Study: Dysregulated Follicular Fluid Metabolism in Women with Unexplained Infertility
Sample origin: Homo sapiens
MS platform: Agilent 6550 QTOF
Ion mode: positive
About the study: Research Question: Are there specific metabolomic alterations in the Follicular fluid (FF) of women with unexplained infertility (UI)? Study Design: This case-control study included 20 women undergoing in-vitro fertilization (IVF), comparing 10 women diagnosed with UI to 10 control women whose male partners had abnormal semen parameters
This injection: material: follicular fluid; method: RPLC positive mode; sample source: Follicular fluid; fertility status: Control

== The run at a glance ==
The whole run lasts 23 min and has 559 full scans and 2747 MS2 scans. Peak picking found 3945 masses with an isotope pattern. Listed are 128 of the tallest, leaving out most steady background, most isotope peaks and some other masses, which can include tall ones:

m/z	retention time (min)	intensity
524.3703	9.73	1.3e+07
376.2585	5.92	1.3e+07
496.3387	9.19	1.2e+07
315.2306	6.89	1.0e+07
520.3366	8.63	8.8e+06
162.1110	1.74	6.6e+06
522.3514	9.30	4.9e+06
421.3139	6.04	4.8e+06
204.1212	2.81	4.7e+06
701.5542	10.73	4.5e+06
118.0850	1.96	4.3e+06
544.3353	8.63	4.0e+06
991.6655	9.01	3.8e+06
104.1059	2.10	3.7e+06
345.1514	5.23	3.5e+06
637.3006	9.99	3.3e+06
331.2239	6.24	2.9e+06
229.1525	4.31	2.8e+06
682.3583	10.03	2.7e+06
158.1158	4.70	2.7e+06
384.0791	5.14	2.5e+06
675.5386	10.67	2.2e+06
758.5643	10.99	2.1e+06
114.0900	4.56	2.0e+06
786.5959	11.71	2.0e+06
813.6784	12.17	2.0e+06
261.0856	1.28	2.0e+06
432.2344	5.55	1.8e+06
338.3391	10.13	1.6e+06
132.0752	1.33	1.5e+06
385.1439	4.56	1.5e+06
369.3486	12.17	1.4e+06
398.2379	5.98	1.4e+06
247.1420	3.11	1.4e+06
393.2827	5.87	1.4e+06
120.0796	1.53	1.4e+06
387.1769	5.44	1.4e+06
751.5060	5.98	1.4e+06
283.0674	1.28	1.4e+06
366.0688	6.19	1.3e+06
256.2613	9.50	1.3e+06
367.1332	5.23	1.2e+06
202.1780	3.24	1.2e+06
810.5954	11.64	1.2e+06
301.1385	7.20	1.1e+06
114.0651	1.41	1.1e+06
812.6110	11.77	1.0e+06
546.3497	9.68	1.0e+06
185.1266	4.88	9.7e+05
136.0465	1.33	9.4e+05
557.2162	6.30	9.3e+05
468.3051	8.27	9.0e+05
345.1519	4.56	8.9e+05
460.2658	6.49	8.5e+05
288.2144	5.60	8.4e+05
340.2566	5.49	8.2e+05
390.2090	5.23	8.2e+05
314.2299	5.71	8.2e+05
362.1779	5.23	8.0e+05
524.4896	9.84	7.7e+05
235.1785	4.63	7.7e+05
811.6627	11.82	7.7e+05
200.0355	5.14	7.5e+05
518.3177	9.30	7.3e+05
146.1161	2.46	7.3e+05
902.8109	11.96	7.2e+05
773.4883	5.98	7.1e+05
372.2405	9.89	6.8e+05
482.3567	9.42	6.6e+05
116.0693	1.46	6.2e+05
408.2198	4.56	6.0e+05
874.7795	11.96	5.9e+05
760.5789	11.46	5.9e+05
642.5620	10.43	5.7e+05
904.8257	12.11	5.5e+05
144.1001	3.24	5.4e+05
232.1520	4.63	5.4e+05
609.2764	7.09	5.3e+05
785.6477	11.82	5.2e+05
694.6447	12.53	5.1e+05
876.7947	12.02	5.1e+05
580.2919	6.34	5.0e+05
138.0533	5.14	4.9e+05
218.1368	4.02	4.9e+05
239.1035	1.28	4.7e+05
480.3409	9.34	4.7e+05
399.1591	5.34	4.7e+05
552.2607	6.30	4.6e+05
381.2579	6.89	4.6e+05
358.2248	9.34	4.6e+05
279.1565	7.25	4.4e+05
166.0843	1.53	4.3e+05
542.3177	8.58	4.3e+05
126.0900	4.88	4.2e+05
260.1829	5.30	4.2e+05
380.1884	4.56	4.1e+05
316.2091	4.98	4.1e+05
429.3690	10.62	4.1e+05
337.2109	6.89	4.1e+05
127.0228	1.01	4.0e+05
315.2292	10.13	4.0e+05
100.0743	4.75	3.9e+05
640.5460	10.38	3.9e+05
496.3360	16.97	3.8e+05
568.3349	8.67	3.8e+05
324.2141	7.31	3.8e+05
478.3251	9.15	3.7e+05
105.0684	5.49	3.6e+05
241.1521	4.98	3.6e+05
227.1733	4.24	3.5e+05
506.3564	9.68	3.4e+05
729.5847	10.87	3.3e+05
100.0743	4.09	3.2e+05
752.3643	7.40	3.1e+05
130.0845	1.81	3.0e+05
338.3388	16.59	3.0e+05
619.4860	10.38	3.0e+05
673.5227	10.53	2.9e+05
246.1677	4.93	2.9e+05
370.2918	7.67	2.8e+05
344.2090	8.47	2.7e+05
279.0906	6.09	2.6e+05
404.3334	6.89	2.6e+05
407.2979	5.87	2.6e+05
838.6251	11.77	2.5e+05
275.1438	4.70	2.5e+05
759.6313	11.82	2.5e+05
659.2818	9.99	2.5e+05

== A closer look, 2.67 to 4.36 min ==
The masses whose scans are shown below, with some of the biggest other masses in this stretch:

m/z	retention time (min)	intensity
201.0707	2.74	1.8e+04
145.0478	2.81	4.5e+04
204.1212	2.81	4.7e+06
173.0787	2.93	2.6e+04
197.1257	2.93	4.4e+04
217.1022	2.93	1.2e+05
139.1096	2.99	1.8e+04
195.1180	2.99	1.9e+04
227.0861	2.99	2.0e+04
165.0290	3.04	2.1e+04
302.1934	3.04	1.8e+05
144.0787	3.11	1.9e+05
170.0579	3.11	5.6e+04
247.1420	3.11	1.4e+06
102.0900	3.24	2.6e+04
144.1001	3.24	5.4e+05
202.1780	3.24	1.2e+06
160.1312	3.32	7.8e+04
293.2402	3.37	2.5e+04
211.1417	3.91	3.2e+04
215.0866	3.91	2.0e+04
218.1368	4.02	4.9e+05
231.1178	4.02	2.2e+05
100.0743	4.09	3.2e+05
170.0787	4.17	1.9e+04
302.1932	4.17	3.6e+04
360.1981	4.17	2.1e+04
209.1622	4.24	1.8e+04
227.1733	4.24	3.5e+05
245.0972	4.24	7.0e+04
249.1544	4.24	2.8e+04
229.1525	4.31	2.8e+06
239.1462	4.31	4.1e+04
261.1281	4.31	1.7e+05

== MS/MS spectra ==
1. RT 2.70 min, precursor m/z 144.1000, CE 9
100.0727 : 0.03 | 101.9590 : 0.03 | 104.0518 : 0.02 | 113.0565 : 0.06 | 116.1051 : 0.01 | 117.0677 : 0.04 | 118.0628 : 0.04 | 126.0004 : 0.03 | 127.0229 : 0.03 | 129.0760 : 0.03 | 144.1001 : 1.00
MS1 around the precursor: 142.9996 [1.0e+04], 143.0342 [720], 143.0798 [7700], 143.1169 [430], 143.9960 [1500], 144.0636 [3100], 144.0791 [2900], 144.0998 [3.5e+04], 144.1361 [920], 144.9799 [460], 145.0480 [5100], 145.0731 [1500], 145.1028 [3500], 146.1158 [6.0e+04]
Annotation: Tentative composition C7H14NO2+. A better scan would help confirm this.

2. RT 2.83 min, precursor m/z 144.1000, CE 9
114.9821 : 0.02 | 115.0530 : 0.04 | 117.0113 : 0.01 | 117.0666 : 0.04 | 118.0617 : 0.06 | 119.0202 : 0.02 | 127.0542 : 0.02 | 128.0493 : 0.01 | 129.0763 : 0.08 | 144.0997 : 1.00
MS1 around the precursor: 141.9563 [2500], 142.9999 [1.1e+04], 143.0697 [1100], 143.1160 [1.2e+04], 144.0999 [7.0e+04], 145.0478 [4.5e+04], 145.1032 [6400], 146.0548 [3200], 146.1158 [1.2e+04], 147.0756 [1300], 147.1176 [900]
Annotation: Ion formula C7H14NO2+; adduct and structure open.

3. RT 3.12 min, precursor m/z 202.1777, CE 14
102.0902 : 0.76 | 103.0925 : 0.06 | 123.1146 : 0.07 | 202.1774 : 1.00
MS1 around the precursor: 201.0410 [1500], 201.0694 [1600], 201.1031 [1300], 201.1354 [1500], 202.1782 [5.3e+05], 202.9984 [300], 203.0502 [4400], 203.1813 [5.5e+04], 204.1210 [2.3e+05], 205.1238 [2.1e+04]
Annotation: Likely 4-Hydroxy-1-(2-hydroxyethyl)-2,2,6,6-tetramethylpiperidine, CC1(C)CC(O)CC(C)(C)N1CCO (C11H23NO2, [M+H]+). Confidence 0.71. Likely class: Piperidines.
Possible structures for C11H23NO2 [M+H]+ (probability):
  0.71 4-Hydroxy-1-(2-hydroxyethyl)-2,2,6,6-tetramethylpiperidine, CC1(C)CC(O)CC(C)(C)N1CCO
  0.03 1-(2-hydroxyethyl)-2,2,5,6-tetramethylpiperidin-4-ol, CC1C(O)CC(C)(C)N(CCO)C1C
  0.26 something else
Assigned peaks:
  202.1774: precursor
  123.1146: C9H15+
  102.0902: C5H12NO+

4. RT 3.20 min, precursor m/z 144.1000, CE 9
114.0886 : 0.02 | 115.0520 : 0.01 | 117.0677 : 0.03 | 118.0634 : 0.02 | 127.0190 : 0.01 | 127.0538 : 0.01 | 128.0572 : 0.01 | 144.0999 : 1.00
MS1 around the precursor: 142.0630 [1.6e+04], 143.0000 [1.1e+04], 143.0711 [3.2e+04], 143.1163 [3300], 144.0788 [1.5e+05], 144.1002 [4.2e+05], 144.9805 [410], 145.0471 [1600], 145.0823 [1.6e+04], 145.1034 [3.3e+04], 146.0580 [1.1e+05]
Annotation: Tentative composition C7H14NO2+. A better scan would help confirm this.

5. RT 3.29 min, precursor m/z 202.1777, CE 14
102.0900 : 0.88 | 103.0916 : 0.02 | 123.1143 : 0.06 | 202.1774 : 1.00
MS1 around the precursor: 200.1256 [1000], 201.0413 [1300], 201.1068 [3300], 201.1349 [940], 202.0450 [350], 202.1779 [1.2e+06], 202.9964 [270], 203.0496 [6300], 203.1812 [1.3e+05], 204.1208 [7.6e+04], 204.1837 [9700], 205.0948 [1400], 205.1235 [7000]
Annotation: Likely 4-Hydroxy-1-(2-hydroxyethyl)-2,2,6,6-tetramethylpiperidine, CC1(C)CC(O)CC(C)(C)N1CCO (C11H23NO2, [M+H]+). Confidence 0.71. Likely class: Piperidines.
Possible structures for C11H23NO2 [M+H]+ (probability):
  0.71 4-Hydroxy-1-(2-hydroxyethyl)-2,2,6,6-tetramethylpiperidine, CC1(C)CC(O)CC(C)(C)N1CCO
  0.03 1-(2-hydroxyethyl)-2,2,5,6-tetramethylpiperidin-4-ol, CC1C(O)CC(C)(C)N(CCO)C1C
  0.26 something else
Assigned peaks:
  202.1774: precursor
  102.0900: C5H12NO+

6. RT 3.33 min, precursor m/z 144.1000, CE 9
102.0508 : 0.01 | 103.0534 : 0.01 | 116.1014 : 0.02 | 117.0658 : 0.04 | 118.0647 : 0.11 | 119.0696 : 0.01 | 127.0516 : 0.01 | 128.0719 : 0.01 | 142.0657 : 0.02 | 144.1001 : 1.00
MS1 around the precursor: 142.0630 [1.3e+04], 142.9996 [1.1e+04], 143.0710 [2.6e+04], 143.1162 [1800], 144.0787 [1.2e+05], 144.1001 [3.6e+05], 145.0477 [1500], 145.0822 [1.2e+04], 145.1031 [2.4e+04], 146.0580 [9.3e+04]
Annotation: Ion formula C7H14NO2+; adduct and structure open. A better scan would help confirm this.

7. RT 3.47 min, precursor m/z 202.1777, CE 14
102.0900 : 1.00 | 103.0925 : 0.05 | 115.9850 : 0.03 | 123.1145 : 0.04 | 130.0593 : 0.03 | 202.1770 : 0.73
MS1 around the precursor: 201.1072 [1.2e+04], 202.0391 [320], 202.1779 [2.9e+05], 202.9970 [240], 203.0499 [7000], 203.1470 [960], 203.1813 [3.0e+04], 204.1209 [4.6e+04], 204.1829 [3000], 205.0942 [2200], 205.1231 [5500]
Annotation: [M+H]+ of C11H23NO2; a weak lead is 4-Hydroxy-1-(2-hydroxyethyl)-2,2,6,6-tetramethylpiperidine, CC1(C)CC(O)CC(C)(C)N1CCO or something close to it. Confidence 0.60. Likely class: Piperidines.
Possible structures for C11H23NO2 [M+H]+ (probability):
  0.47 4-Hydroxy-1-(2-hydroxyethyl)-2,2,6,6-tetramethylpiperidine, CC1(C)CC(O)CC(C)(C)N1CCO
  0.04 1-(2-hydroxyethyl)-2,2,5,6-tetramethylpiperidin-4-ol, CC1C(O)CC(C)(C)N(CCO)C1C
  0.04 1-hydroxy-2,2,6-trimethyl-6-propylpiperidin-4-ol, CCCC1(C)CC(O)CC(C)(C)N1O
  0.45 something else
Assigned peaks:
  202.1770: precursor
  123.1145: C9H15+
  102.0900: C5H12NO+

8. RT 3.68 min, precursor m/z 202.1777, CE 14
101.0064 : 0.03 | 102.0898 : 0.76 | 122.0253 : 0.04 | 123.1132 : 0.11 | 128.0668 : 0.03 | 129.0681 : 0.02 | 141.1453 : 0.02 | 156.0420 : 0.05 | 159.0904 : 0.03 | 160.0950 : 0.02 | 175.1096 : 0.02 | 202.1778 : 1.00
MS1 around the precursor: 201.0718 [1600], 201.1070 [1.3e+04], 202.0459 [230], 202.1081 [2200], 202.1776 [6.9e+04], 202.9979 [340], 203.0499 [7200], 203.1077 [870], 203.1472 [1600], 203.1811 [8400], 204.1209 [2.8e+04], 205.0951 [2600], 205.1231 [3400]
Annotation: [M+H]+ of C11H23NO2; best candidate, uncertain: 4-Hydroxy-1-(2-hydroxyethyl)-2,2,6,6-tetramethylpiperidine, CC1(C)CC(O)CC(C)(C)N1CCO. Confidence 0.57. Likely class: Piperidines. A better scan would help confirm this.
Possible structures for C11H23NO2 [M+H]+ (probability):
  0.57 4-Hydroxy-1-(2-hydroxyethyl)-2,2,6,6-tetramethylpiperidine, CC1(C)CC(O)CC(C)(C)N1CCO
  0.04 1-(2-hydroxyethyl)-2,2,5,6-tetramethylpiperidin-4-ol, CC1C(O)CC(C)(C)N(CCO)C1C
  0.03 1-hydroxy-2,2,6-trimethyl-6-propylpiperidin-4-ol, CCCC1(C)CC(O)CC(C)(C)N1O
  0.36 something else
Assigned peaks:
  202.1778: precursor
  102.0898: C5H12NO+

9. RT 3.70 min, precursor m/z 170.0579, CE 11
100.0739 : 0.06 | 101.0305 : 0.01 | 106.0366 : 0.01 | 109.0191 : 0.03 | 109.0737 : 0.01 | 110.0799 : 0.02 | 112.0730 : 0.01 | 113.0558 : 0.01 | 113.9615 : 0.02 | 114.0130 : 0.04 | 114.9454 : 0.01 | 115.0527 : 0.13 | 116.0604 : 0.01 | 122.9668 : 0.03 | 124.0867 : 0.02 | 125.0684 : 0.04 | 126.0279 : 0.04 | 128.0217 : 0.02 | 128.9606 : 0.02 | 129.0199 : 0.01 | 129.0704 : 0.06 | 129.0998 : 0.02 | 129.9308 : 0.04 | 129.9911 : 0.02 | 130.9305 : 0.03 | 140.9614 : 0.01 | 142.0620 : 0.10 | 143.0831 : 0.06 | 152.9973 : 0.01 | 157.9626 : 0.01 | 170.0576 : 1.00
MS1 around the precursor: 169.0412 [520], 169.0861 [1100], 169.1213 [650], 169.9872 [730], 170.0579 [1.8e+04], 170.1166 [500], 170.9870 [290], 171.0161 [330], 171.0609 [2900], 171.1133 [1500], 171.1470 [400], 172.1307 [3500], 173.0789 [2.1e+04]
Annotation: Ion formula C11H8NO+; adduct and structure open. A better scan would help confirm this.

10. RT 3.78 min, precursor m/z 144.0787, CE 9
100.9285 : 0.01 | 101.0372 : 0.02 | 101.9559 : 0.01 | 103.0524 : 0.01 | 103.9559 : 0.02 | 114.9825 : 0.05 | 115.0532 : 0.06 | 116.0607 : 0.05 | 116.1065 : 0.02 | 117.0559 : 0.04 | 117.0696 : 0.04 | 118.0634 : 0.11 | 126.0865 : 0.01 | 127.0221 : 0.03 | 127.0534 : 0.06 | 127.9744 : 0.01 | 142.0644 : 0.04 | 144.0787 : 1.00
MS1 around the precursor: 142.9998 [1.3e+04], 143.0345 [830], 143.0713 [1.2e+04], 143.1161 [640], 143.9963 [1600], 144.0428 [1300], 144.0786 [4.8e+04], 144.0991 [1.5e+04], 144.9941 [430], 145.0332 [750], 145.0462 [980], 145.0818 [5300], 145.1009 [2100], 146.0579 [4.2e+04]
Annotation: Ion formula C10H10N+; adduct and structure open. Confidence 0.97.
Assigned peaks:
  144.0787: precursor
  127.0534: C10H7+ loss of NH3
  118.0634: C8H8N+ loss of C2H2
  117.0559: C8H7N+•
  116.0607: C9H8+•
  115.0532: C9H7+ loss of CH3N
  103.0524: C8H7+ loss of C2H3N
  101.0372: C8H5+ loss of C2H5N

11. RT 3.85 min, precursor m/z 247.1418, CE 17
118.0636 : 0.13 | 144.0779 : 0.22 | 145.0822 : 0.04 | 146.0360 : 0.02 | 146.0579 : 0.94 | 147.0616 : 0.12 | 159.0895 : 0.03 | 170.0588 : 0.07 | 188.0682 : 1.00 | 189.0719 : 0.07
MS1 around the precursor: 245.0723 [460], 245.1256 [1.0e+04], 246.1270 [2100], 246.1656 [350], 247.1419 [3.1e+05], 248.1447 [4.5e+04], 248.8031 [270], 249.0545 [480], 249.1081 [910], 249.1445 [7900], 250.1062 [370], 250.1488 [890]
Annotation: Ion formula C14H19N2O2+; adduct and structure open. Confidence 1.00.
Assigned peaks:
  188.0682: C11H10NO2+ loss of C3H9N
  170.0588: C11H8NO+
  146.0579: C9H8NO+
  118.0636: C8H8N+

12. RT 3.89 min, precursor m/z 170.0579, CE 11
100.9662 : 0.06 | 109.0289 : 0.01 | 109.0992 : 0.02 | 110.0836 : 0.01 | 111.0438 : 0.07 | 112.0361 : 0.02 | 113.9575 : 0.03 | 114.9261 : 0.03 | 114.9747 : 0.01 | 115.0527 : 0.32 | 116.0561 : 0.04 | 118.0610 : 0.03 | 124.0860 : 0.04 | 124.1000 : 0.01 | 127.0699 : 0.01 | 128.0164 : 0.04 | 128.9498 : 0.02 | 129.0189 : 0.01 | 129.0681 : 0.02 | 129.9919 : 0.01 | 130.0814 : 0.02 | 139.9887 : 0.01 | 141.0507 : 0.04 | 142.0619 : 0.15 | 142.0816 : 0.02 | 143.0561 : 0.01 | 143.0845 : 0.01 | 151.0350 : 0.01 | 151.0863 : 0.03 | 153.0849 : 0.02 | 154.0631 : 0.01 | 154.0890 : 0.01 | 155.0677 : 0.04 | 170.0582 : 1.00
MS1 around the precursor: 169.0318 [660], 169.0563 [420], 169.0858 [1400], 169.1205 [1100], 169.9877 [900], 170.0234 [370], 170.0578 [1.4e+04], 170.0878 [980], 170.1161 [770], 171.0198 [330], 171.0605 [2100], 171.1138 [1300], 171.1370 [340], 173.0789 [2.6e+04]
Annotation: Tentative composition C11H8NO+.

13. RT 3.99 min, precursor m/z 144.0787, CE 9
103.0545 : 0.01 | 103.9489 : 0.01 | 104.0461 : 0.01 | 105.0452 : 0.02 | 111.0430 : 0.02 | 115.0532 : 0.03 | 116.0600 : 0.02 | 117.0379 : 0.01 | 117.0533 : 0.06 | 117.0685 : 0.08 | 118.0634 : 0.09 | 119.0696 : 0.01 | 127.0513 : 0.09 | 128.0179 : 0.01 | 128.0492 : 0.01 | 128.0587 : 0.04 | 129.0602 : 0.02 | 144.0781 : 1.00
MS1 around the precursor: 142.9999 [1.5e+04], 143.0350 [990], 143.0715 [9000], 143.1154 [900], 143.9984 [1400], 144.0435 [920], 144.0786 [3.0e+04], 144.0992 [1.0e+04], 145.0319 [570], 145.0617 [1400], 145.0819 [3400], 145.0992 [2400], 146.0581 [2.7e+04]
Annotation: Ion formula C10H10N+; adduct and structure open. A better scan would help confirm this.

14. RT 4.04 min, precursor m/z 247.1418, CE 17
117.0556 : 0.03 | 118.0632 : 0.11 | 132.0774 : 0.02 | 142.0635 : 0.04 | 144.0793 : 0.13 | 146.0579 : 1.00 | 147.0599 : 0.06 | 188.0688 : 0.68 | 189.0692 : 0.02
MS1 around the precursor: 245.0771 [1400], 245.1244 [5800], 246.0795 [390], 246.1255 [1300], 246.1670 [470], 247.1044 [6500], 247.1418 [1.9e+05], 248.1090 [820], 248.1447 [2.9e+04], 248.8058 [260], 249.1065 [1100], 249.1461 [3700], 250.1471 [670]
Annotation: Ion formula C14H19N2O2+; adduct and structure open. Confidence 1.00. Likely class: Carboxylic acids and derivatives.
Assigned peaks:
  188.0688: C11H10NO2+ loss of C3H9N
  146.0579: C9H8NO+
  144.0793: C10H10N+
  118.0632: C8H8N+

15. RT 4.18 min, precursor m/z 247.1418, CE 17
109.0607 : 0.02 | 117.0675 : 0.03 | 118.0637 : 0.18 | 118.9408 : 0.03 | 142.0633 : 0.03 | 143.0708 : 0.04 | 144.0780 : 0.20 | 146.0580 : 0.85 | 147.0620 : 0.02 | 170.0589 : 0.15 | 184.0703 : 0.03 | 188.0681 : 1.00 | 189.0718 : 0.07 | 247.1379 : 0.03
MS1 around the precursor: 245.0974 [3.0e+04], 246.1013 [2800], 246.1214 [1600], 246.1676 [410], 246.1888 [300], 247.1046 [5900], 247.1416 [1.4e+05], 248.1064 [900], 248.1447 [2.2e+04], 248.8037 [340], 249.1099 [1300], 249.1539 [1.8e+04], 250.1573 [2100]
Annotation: Ion formula C14H19N2O2+; adduct and structure open. Confidence 1.00.
Assigned peaks:
  188.0681: C11H10NO2+ loss of C3H9N
  170.0589: C11H8NO+
  146.0580: C9H8NO+
  118.0637: C8H8N+

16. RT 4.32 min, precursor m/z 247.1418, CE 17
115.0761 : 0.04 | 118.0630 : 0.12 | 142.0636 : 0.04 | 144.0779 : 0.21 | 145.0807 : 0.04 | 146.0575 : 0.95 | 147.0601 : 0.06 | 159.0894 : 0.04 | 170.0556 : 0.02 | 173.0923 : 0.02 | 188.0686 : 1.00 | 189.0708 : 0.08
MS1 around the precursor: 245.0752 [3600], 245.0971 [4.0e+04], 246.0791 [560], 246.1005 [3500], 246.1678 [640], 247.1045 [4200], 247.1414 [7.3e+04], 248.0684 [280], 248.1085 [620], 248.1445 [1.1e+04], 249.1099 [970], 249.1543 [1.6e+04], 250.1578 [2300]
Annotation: Ion formula C14H19N2O2+; adduct and structure open. Confidence 1.00. Likely class: Carboxylic acids and derivatives.
Assigned peaks:
  188.0686: C11H10NO2+ loss of C3H9N
  159.0894: C10H11N2+ loss of C4H8O2
  146.0575: C9H8NO+
  118.0630: C8H8N+

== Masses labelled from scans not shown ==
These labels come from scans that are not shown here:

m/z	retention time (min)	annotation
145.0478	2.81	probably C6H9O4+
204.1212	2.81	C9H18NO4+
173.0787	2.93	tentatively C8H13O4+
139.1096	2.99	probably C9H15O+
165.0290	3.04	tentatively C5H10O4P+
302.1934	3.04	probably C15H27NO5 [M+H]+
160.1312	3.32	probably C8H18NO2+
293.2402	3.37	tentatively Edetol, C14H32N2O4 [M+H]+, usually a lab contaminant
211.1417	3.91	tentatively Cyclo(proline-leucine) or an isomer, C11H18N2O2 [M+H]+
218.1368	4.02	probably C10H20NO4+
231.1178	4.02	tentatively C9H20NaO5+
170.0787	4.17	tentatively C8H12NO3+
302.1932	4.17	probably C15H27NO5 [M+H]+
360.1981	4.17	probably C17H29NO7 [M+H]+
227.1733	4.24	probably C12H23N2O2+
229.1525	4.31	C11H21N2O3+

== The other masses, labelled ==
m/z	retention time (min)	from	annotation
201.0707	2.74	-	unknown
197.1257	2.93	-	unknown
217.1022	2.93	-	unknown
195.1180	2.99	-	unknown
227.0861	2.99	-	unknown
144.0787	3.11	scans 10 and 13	C10H10N+
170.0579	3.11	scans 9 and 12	probably C11H8NO+
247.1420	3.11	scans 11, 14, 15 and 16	C14H19N2O2+
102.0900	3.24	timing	probably an in-source fragment of the molecule that gives 202.1780 (C11H23NO2), usually a lab contaminant
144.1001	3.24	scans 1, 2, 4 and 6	tentatively C7H14NO2+
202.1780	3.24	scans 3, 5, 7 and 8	likely 4-Hydroxy-1-(2-hydroxyethyl)-2,2,6,6-tetramethylpiperidine, C11H23NO2 [M+H]+, usually a lab contaminant
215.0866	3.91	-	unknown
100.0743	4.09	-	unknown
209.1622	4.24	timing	probably [M+H-H2O]+ of the molecule that gives 227.1733 (C12H22N2O2)
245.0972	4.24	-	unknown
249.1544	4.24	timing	probably [M+Na]+ of the molecule that gives 227.1733 (C12H22N2O2)
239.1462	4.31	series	likely an ethoxylated polymer, one of a series 44.026 Da apart in neutral mass
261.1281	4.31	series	likely an ethoxylated polymer, one of a series 44.026 Da apart in neutral mass

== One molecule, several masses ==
- At 3.24 min, 2 masses probably come from one molecule, likely 4-Hydroxy-1-(2-hydroxyethyl)-2,2,6,6-tetramethylpiperidine (C11H23NO2), usually a lab contaminant: 202.1780 [M+H]+ and 102.0900 fragment.
- At 4.24 min, 3 masses probably come from one molecule, C12H22N2O2: 227.1733 [M+H]+, 249.1544 [M+Na]+ and 209.1622 [M+H-H2O]+.